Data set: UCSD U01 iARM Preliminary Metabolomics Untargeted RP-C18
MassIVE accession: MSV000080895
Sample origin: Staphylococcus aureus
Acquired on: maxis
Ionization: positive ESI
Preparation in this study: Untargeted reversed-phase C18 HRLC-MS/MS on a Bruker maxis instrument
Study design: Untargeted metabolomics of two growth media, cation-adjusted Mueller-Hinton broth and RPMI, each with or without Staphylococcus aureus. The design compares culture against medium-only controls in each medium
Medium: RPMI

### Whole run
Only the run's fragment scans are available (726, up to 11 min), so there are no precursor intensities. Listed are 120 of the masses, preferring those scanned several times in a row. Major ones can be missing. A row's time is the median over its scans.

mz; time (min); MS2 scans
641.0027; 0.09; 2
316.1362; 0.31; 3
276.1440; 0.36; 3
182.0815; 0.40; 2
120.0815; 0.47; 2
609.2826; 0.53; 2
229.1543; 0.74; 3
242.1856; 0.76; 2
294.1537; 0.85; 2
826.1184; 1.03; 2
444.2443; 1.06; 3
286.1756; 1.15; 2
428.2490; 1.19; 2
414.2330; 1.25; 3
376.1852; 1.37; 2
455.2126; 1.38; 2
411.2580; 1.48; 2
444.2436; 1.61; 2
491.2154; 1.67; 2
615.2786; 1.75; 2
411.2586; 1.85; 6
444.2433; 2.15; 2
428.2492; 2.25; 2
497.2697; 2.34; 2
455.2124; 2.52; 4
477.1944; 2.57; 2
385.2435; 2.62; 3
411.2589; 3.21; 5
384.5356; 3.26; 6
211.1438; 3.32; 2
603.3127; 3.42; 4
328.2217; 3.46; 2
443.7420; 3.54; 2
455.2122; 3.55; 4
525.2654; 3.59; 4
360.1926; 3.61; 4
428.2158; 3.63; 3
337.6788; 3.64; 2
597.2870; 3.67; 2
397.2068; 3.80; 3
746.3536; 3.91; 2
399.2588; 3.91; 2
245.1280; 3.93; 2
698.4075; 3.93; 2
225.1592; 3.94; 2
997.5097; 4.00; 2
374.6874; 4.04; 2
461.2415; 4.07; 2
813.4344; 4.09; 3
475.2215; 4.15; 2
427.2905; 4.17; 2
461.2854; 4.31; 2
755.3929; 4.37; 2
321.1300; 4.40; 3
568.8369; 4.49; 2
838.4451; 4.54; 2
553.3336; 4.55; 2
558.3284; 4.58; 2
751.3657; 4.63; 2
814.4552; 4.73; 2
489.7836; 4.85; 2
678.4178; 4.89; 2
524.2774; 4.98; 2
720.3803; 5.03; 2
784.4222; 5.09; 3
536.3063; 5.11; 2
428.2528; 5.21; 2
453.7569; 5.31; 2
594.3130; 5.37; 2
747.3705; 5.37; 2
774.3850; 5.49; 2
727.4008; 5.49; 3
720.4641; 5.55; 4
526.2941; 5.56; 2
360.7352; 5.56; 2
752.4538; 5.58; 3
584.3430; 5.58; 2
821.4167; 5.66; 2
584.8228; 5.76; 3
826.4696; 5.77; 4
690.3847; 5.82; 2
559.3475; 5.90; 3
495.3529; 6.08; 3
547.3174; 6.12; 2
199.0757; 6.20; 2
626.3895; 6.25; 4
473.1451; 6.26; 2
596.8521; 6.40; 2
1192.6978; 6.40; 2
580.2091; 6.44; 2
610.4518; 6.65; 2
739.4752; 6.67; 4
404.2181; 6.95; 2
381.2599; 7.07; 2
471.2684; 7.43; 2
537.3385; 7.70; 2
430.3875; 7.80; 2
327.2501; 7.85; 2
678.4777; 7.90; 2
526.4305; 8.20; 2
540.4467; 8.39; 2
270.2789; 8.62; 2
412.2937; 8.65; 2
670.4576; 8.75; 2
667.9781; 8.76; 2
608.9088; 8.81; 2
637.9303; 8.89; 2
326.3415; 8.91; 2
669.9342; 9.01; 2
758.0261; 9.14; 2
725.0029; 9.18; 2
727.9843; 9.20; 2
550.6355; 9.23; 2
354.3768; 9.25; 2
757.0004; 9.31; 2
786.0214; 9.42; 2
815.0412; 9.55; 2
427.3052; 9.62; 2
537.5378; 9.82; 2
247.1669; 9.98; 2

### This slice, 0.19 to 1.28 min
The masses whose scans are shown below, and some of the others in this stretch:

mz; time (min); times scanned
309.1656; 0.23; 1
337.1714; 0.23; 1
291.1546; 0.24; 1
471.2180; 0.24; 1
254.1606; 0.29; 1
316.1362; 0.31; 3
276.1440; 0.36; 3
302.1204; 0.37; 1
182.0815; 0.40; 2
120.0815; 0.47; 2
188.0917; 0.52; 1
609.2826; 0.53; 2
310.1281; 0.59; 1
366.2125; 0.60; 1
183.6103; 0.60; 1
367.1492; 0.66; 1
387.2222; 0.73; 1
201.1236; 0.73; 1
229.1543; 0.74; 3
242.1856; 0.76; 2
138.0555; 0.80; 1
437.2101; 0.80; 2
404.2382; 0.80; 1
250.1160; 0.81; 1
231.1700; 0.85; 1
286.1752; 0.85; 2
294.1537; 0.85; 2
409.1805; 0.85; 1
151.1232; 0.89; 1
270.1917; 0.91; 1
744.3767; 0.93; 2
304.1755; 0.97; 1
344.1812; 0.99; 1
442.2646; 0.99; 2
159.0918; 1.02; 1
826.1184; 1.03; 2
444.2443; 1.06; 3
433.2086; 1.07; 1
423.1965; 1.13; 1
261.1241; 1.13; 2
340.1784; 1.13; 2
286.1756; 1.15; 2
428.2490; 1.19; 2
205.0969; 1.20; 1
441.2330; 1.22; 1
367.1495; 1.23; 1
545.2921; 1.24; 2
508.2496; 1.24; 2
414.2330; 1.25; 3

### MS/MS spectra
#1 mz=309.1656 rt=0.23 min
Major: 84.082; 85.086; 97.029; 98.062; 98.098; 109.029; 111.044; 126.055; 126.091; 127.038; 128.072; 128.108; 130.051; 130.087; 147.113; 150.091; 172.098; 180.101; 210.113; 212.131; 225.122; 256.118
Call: Likely formula C12H24N2O7 ([M+H]+, ion C12H25N2O7+). Estimated probability 0.94. Class: Carboxylic acids and derivatives.
Candidates for C12H24N2O7 [M+H]+, with the chance of each: fructosyl-lysine, NC(CCCCNCC(=O)C(O)C(O)C(O)CO)C(=O)O, p=0.49; NC(CCCCNC(C=O)C(O)C(O)C(O)CO)C(=O)O, p=0.09; NC(CCCCNC1OC(CO)C(O)C(O)C1O)C(=O)O, p=0.07; NC(CCCCNC1(CO)OC(CO)C(O)C1O)C(=O)O, p=0.03; Glucoselysine, NC(CCCCNC1C(O)OC(CO)C(O)C1O)C(=O)O, p=0.03; other, p=0.29
Assigned peaks: 84.082 C5H10N+; 97.029 C5H5O2+; 98.098 C6H12N+; 109.029 C6H5O2+; 111.044 C6H7O2+; 126.055 C6H8NO2+; 126.091 C7H12NO+; 127.038 C6H7O3+; 128.072 C6H10NO2+; 128.108 C7H14NO+; 130.051 C5H8NO3+; 130.087 C6H12NO2+; 147.113 C6H15N2O2+; 150.091 C9H12NO+; 172.098 C8H14NO3+; 210.113 C11H16NO3+; 212.131 C11H18NO3+; 225.122 C11H17N2O3+; 256.118 C12H18NO5+ loss of 2 H2O + NH3

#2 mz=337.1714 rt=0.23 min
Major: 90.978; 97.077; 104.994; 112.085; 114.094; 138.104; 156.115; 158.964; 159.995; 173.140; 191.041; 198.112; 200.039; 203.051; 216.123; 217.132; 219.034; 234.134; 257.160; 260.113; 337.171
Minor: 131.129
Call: Small ions: 131.129 C5H15N4+. No formula scored well. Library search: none.

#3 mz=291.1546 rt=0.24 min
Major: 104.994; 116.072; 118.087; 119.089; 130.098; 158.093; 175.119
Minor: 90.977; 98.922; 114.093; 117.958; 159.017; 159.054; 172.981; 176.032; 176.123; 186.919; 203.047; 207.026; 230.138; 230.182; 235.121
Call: Ion formula C12H23N2O6+; adduct and structure open. This ion alone may not settle the call. Estimated probability 0.95.
Assigned peaks: 114.093 C6H12NO+; 116.072 C5H10NO2+; 118.087 C5H12NO2+; 159.054 C9H7N2O+; 230.138 C11H20NO4+ loss of CH3NO2; 235.121 C10H19O6+ loss of C2H4N2

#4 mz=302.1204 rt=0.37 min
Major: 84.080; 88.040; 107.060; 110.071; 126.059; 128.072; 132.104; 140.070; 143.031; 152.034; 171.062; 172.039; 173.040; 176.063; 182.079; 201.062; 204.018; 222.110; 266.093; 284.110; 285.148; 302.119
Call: Likely formula C11H21NO7 ([M+Na]+, ion C11H21NNaO7+). Estimated probability 0.86. Class: Carboxylic acids and derivatives. This ion alone may not settle the call.
Assigned peaks: 84.080 C5H10N+; 88.040 C3H6NO2+; 128.072 C6H10NO2+; 132.104 C6H14NO2+; 143.031 C4H8NaO4+; 171.062 C6H12NaO4+; 182.079 C7H13NNaO3+; 222.110 C10H17NNaO3+ loss of CH4O4; 284.110 C11H19NNaO6+ loss of H2O; 302.119 C11H21NNaO7+ precursor

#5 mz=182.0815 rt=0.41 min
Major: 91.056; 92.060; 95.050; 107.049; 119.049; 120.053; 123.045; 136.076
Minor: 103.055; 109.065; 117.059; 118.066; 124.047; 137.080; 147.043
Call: Neutral formula C9H11NO3 ([M+H]+); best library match Tyrosine, SMILES NC(Cc1ccc(O)cc1)C(=O)O. Compound class: Carboxylic acids and derivatives.
Assigned peaks: 91.056 C7H7+ benzyl/tropylium; 95.050 C6H7O+ loss of C3H5NO2; 107.049 C7H7O+ hydroxybenzyl; 119.049 C8H7O+ loss of CH5NO2; 123.045 C7H7O2+ loss of C2H5NO; 136.076 C8H10NO+ tyrosine immonium

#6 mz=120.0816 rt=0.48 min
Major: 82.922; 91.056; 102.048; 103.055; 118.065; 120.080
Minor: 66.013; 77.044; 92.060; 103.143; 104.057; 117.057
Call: Ion formula C8H10N+; adduct and structure open. Estimated probability 0.92.
Assigned peaks: 91.056 C7H7+ loss of CH3N; 103.055 C8H7+ loss of NH3; 120.080 C8H10N+ precursor

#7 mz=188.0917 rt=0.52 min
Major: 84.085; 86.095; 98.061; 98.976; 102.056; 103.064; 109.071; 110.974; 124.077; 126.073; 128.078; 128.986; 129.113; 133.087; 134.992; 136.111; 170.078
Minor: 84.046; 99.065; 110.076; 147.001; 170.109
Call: Likely formula C8H13NO4 ([M+H]+, ion C8H14NO4+).

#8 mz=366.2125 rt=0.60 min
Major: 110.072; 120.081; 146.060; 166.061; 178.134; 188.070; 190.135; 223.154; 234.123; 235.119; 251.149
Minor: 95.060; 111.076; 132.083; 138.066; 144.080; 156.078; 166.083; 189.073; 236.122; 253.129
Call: Likely formula C17H27N5O4 ([M+H]+, ion C17H28N5O4+). Estimated probability 0.97.
Candidates for C17H27N5O4 [M+H]+, with the chance of each: CC(C)CC(N)C(=O)NC(Cc1cnc[nH]1)C(=O)N1CCCC1C(=O)O, p=0.47; CCC(C)C(N)C(=O)NC(Cc1cnc[nH]1)C(=O)N1CCCC1C(=O)O, p=0.11; other, p=0.42
Assigned peaks: 95.060 C5H7N2+; 110.072 C5H8N3+; 120.081 C8H10N+; 132.083 C9H10N+; 138.066 C6H8N3O+; 144.080 C10H10N+; 146.060 C9H8NO+; 156.078 C6H10N3O2+; 166.061 C7H8N3O2+; 166.083 C4H12N3O4+; 178.134 C10H16N3+; 188.070 C11H10NO2+; 190.135 C11H16N3+; 223.154 C11H19N4O+; 235.119 C11H15N4O2+; 251.149 C12H19N4O2+; 253.129 C11H17N4O3+

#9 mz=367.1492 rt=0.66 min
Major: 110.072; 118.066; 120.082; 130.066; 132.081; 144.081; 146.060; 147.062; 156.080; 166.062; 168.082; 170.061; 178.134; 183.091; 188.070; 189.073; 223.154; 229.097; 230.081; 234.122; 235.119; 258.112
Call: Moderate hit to 1-beta-D-Glucopyranosyl-L-tryptophan, c1cccc2c(CC(N)C(=O)O)cn(C3OC(CO)C(O)C(O)C3O)c12; C17H22N2O7 as [M+H]+. The formula is firmer than the structure. Compound class: Nucleosides, nucleotides, and analogues / Nucleoside and nucleotide analogues.
Assigned peaks: 118.066 C8H8N+; 130.066 C9H8N+; 132.081 C9H10N+; 144.081 C10H10N+; 146.060 C9H8NO+; 156.080 C11H10N+; 168.082 C12H10N+; 170.061 C11H8NO+; 183.091 C12H11N2+; 188.070 C11H10NO2+; 229.097 C13H13N2O2+; 230.081 C13H12NO3+; 258.112 C15H16NO3+

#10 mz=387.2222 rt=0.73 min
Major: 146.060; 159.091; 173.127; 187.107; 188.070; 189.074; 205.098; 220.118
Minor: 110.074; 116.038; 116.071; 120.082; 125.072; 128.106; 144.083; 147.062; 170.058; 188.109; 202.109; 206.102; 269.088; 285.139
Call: Likely formula C17H30N4O6 ([M+H]+, ion C17H31N4O6+). A better scan would help confirm this. Estimated probability 0.88.
Assigned peaks: 116.071 C5H10NO2+; 120.082 C8H10N+; 125.072 C6H9N2O+; 128.106 C7H14NO+; 144.083 C10H10N+; 146.060 C9H8NO+; 159.091 C10H11N2+; 187.107 C8H15N2O3+; 188.070 C11H10NO2+; 202.109 C9H16NO4+; 205.098 C11H13N2O2+; 220.118 C9H18NO5+

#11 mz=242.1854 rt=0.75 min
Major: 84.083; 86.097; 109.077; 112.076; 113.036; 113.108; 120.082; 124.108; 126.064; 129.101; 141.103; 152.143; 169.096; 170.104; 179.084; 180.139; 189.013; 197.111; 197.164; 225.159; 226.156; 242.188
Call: Ion formula C12H24N3O2+; adduct and structure open. Estimated probability 0.97. Class: Carboxylic acids and derivatives.
Assigned peaks: 86.097 C5H12N+; 109.077 C6H9N2+; 112.076 C6H10NO+; 113.036 C4H5N2O2+; 113.108 C6H13N2+; 120.082 C8H10N+; 129.101 C6H13N2O+; 141.103 C7H13N2O+; 152.143 C10H18N+ loss of C2H6N2O2; 169.096 C8H13N2O2+ loss of C4H11N; 180.139 C11H18NO+ loss of CH6N2O; 197.164 C11H21N2O+ loss of CH3NO; 225.159 C12H21N2O2+ loss of NH3; 226.156 C11H20N3O2+ loss of CH4; 242.188 C12H24N3O2+ precursor

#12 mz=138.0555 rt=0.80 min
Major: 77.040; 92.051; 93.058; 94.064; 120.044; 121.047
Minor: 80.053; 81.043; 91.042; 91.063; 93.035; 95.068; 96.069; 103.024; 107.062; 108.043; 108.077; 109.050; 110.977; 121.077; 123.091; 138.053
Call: Ion formula C7H8NO2+; adduct and structure open. Estimated probability 1.00.
Assigned peaks: 77.040 C6H5+ loss of CH3NO2; 92.051 C6H6N+ loss of CH2O2; 93.035 C6H5O+ loss of CH3NO; 108.043 C6H6NO+ loss of CH2O; 120.044 C7H6NO+ loss of H2O

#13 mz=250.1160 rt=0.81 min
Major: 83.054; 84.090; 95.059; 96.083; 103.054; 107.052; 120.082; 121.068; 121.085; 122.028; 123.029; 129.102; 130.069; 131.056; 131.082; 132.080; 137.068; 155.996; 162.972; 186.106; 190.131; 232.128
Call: Likely formula C10H17N3O3 ([M+Na]+, ion C10H17N3NaO3+). Estimated probability 0.79. Class: Carboxylic acids and derivatives. This ion alone may not settle the call.
Assigned peaks: 103.054 C8H7+; 120.082 C8H10N+; 129.102 C6H13N2O+; 137.068 C5H10N2NaO+

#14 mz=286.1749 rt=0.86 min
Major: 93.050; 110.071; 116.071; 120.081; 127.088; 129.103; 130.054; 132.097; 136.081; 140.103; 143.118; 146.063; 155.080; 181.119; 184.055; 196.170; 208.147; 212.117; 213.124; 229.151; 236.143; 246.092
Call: Tentative composition C13H24N3O4+. A better scan would help confirm this. Estimated probability 0.59.
Candidates for C13H23N3O4 [M+H]+, with the chance of each: CC(C)CC(N)C(=O)NCC(=O)N1CCCC1C(=O)O, p=0.08; Gly-Leu-Pro, CC(C)CC(NC(=O)CN)C(=O)N1CCCC1C(=O)O, p=0.07; Gly-Ile-Pro, CCC(C)C(NC(=O)CN)C(=O)N1CCCC1C(=O)O, p=0.06; Ala-Val-Pro, CC(N)C(=O)NC(C(=O)N1CCCC1C(=O)O)C(C)C, p=0.06; Ile-Gly-Pro, CCC(C)C(N)C(=O)NCC(=O)N1CCCC1C(=O)O, p=0.05; other, p=0.68
Assigned peaks: 110.071 C5H8N3+; 116.071 C5H10NO2+; 120.081 C8H10N+; 127.088 C6H11N2O+; 129.103 C6H13N2O+; 143.118 C7H15N2O+; 155.080 C7H11N2O2+; 181.119 C6H17N2O4+; 196.170 C12H22NO+ loss of CH2N2O3; 213.124 C10H17N2O3+ loss of C3H7NO

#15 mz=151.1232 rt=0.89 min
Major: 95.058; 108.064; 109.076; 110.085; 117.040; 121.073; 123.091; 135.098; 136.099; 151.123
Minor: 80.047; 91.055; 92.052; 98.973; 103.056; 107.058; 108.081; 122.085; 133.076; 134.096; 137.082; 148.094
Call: Likely formula C9H14N2 ([M+H]+, ion C9H15N2+).

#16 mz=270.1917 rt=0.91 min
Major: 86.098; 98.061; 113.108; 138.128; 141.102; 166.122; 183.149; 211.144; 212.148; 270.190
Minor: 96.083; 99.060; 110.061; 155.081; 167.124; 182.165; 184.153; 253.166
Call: Likely formula C12H23N5O2 ([M+H]+, ion C12H24N5O2+). Estimated probability 0.95. Class: Carboxylic acids and derivatives.
Candidates for C12H23N5O2 [M+H]+, with the chance of each: cyclo(L-Leu-Arg), CC(C)CC1NC(=O)C(CCCNC(=N)N)NC1=O, p=0.44; CCC(C)C1NC(=O)C(CCCNC(=N)N)NC1=O (in silico), p=0.07; other, p=0.49
Assigned peaks: 86.098 C5H12N+; 96.083 C6H10N+; 98.061 C5H8NO+; 110.061 C6H8NO+; 113.108 C6H13N2+; 138.128 C9H16N+; 141.102 C7H13N2O+; 155.081 C7H11N2O2+; 182.165 C10H20N3+ loss of C2H4N2O2; 183.149 C10H19N2O+ loss of C2H5N3O; 211.144 C11H19N2O2+ loss of CH5N3; 253.166 C12H21N4O2+ loss of NH3

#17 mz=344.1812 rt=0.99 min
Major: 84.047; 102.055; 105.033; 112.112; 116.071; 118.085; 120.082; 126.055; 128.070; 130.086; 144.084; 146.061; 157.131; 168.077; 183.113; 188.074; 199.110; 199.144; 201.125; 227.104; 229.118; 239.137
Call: Tentative composition C15H26N3O6+. Estimated probability 0.58.
Candidates for C15H25N3O6 [M+H]+, with the chance of each: Glu-Val-Pro, CC(C)C(NC(=O)C(N)CCC(=O)O)C(=O)N1CCCC1C(=O)O, p=0.14; Val-Glu-Pro, CC(C)C(N)C(=O)NC(CCC(=O)O)C(=O)N1CCCC1C(=O)O, p=0.07; other, p=0.79
Assigned peaks: 102.055 C4H8NO2+; 105.033 C7H5O+; 112.112 C7H14N+; 116.071 C5H10NO2+; 118.085 C5H12NO2+; 120.082 C8H10N+; 126.055 C6H8NO2+; 128.070 C6H10NO2+; 130.086 C6H12NO2+; 146.061 C9H8NO+; 168.077 C7H10N3O2+; 183.113 C9H15N2O2+; 199.144 C10H19N2O2+; 201.125 C9H17N2O3+; 227.104 C10H15N2O4+; 229.118 C10H17N2O4+

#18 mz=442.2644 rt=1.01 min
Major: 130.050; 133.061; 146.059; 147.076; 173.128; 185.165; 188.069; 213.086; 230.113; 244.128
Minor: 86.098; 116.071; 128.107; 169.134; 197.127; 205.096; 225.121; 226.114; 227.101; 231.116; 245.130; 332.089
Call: Likely formula C20H35N5O6 ([M+H]+, ion C20H36N5O6+). Estimated probability 0.92.
Candidates for C20H35N5O6 [M+H]+, with the chance of each: CCC(C)C(N)C(=O)NC(C(=O)N1CCCC1C(=O)NC(CC(N)=O)C(=O)O)C(C)C (in silico), p=0.08; CC(C)CC(N)C(=O)NC(C(=O)N1CCCC1C(=O)NC(CC(N)=O)C(=O)O)C(C)C (in silico), p=0.04; other, p=0.88
Assigned peaks: 86.098 C5H12N+; 116.071 C5H10NO2+; 128.107 C7H14NO+; 130.050 C5H8NO3+; 133.061 C4H9N2O3+; 146.059 C9H8NO+; 147.076 C5H11N2O3+; 169.134 C9H17N2O+; 185.165 C10H21N2O+; 197.127 C5H17N4O4+; 225.121 C6H17N4O5+; 226.114 C5H16N5O5+

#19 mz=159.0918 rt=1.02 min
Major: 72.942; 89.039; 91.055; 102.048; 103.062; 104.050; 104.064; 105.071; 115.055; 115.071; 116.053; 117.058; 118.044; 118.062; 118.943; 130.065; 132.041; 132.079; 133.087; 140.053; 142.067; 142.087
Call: Likely formula C10H10N2 ([M+H]+, ion C10H11N2+). Estimated probability 0.89. Class: Indoles and derivatives.
Candidates for C10H10N2 [M+H]+, with the chance of each: 1,2,3,4-tetrahydropyrrolo[2,3-b]indole, c1ccc2c3c([nH]c2c1)NCC3, p=0.39; 3-(aziridin-2-yl)-1H-indole, c1ccc2c(C3CN3)c[nH]c2c1, p=0.10; 2-(1H-indol-3-yl)ethanimine, N=CCc1c[nH]c2ccccc12, p=0.06; other, p=0.45
Assigned peaks: 89.039 C7H5+ loss of C3H6N2; 91.055 C7H7+ loss of C3H4N2; 104.050 C7H6N+ loss of C3H5N; 105.071 C8H9+ loss of C2H2N2; 115.055 C9H7+ loss of CH4N2; 130.065 C9H8N+ loss of CH3N; 132.079 C9H10N+ loss of HCN; 142.067 C10H8N+ loss of NH3

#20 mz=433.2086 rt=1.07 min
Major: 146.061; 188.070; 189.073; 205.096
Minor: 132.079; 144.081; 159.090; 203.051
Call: Likely formula C21H28N4O6 ([M+H]+, ion C21H29N4O6+). Estimated probability 0.94.
Assigned peaks: 144.081 C10H10N+; 146.061 C9H8NO+; 188.070 C11H10NO2+; 205.096 C11H13N2O2+

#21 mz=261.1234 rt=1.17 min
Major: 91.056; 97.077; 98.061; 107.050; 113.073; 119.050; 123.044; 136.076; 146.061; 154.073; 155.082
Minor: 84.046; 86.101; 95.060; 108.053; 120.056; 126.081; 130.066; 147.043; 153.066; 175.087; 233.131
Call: Level 3: C14H16N2O3 | [M+H]+ | cyclo(tyrosyl-prolyl) or isomer | O=C1NC(Cc2ccc(O)cc2)C(=O)N2CCCC12. Compound class: Organic acids and derivatives > Carboxylic acids and derivatives.
Assigned peaks: 91.056 C7H7+; 98.061 C5H8NO+; 107.050 C7H7O+; 113.073 C5H9N2O+; 119.050 C8H7O+; 136.076 C8H10NO+; 147.043 C9H7O2+; 153.066 C7H9N2O2+; 155.082 C7H11N2O2+; 233.131 C13H17N2O2+ loss of CO

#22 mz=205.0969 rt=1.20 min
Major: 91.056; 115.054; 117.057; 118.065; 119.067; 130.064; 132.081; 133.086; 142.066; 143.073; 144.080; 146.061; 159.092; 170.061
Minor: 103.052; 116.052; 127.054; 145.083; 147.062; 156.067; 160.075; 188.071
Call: Level 3: C11H12N2O2 | [M+H]+ | Tryptophan or isomer | c12ccccc1[nH]cc2CC(N)C(=O)O. (Organoheterocyclic compounds / Indoles and derivatives).
Assigned peaks: 91.056 C7H7+; 115.054 C9H7+ loss of C2H6N2O2; 118.065 C8H8N+ loss of C3H5NO2; 127.054 C10H7+ loss of CH6N2O2; 130.064 C9H8N+ loss of C2H5NO2; 132.081 C9H10N+ loss of C2H3NO2; 142.066 C10H8N+ loss of CH5NO2; 144.080 C10H10N+ loss of CH3NO2; 146.061 C9H8NO+ loss of C2H5NO; 159.092 C10H11N2+ loss of CH2O2; 170.061 C11H8NO+ loss of H2O + NH3; 188.071 C11H10NO2+ loss of NH3

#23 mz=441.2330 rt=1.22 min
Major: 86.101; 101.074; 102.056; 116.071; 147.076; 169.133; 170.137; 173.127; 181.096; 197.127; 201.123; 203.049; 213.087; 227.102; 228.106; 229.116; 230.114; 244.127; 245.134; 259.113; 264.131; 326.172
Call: Likely formula C20H32N4O7 ([M+H]+, ion C20H33N4O7+). Estimated probability 0.95.
Candidates for C20H32N4O7 [M+H]+, with the chance of each: CC(C)C(NC(=O)C1CCCN1)C(=O)NC(CCC(=O)O)C(=O)N1CCCC1C(=O)O (in silico), p=0.14; other, p=0.86
Assigned peaks: 102.056 C4H8NO2+; 116.071 C5H10NO2+; 147.076 C5H11N2O3+; 169.133 C9H17N2O+; 197.127 C10H17N2O2+; 201.123 C9H17N2O3+; 213.087 C9H13N2O4+; 227.102 C10H15N2O4+; 229.116 C5H17N4O6+; 230.114 C9H16N3O4+; 244.127 C10H18N3O4+; 326.172 C15H24N3O5+

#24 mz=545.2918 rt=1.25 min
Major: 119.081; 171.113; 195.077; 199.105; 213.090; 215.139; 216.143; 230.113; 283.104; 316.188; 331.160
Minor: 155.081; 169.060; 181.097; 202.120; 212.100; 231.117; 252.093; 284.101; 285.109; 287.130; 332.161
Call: Likely formula C23H40N6O9 ([M+H]+, ion C23H41N6O9+). Estimated probability 0.95. Class: Carboxylic acids and derivatives.
Candidates for C23H40N6O9 [M+H]+, with the chance of each: CC(C)C(NC(=O)C1CCCN1C(=O)C(NC(=O)C(CCC(N)=O)NC(=O)C(N)C(C)O)C(C)O)C(=O)O (in silico), p=0.22; other, p=0.78
Assigned peaks: 155.081 C7H11N2O2+; 169.060 C7H9N2O3+; 171.113 C8H15N2O2+; 181.097 C9H13N2O2+; 195.077 C9H11N2O3+; 199.105 C4H15N4O5+; 202.120 C8H16N3O3+; 215.139 C10H19N2O3+; 252.093 C6H14N5O6+

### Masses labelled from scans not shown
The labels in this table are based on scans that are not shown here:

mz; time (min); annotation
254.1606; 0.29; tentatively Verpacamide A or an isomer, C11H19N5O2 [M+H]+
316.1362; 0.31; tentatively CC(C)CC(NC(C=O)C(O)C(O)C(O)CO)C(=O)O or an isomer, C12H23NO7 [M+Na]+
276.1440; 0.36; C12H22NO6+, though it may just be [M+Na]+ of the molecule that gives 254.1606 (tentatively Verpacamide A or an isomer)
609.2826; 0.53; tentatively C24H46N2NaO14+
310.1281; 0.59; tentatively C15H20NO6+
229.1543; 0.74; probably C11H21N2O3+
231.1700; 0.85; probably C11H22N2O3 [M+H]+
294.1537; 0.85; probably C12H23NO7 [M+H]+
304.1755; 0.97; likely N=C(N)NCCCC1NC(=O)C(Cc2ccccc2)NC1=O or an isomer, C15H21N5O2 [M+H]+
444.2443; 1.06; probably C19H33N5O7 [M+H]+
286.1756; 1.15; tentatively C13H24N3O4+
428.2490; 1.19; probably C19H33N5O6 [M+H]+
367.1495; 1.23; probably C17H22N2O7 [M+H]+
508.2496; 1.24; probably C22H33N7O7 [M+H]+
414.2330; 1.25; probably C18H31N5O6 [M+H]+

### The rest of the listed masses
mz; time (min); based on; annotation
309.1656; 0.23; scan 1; probably C12H24N2O7 [M+H]+
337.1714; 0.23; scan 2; unknown
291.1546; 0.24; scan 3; probably C12H23N2O6+
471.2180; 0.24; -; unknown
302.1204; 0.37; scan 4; probably C11H21NO7 [M+Na]+
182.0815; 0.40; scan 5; putatively Tyrosine, C9H11NO3 [M+H]+
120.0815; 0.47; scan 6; C8H10N+
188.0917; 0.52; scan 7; probably C8H13NO4 [M+H]+
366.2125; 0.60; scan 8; probably C17H27N5O4 [M+H]+
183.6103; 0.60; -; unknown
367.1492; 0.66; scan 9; tentatively 1-beta-D-Glucopyranosyl-L-tryptophan or an isomer, C17H22N2O7 [M+H]+
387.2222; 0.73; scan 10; probably C17H30N4O6 [M+H]+
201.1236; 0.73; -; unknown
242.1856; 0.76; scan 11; C12H24N3O2+
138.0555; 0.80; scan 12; C7H8NO2+
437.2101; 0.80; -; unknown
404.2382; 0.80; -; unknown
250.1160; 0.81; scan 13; probably C10H17N3O3 [M+Na]+
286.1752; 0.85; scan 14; tentatively C13H24N3O4+
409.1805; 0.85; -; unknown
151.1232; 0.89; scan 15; probably C9H14N2 [M+H]+
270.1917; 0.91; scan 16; probably C12H23N5O2 [M+H]+
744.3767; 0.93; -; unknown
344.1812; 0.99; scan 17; tentatively C15H26N3O6+
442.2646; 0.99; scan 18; probably C20H35N5O6 [M+H]+
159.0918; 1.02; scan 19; probably C10H10N2 [M+H]+
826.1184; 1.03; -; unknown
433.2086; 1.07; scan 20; probably C21H28N4O6 [M+H]+
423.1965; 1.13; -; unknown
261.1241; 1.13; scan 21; tentatively cyclo(tyrosyl-prolyl) or an isomer, C14H16N2O3 [M+H]+
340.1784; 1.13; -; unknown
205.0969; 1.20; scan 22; tentatively Tryptophan or an isomer, C11H12N2O2 [M+H]+
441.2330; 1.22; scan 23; probably C20H32N4O7 [M+H]+
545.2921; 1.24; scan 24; probably C23H40N6O9 [M+H]+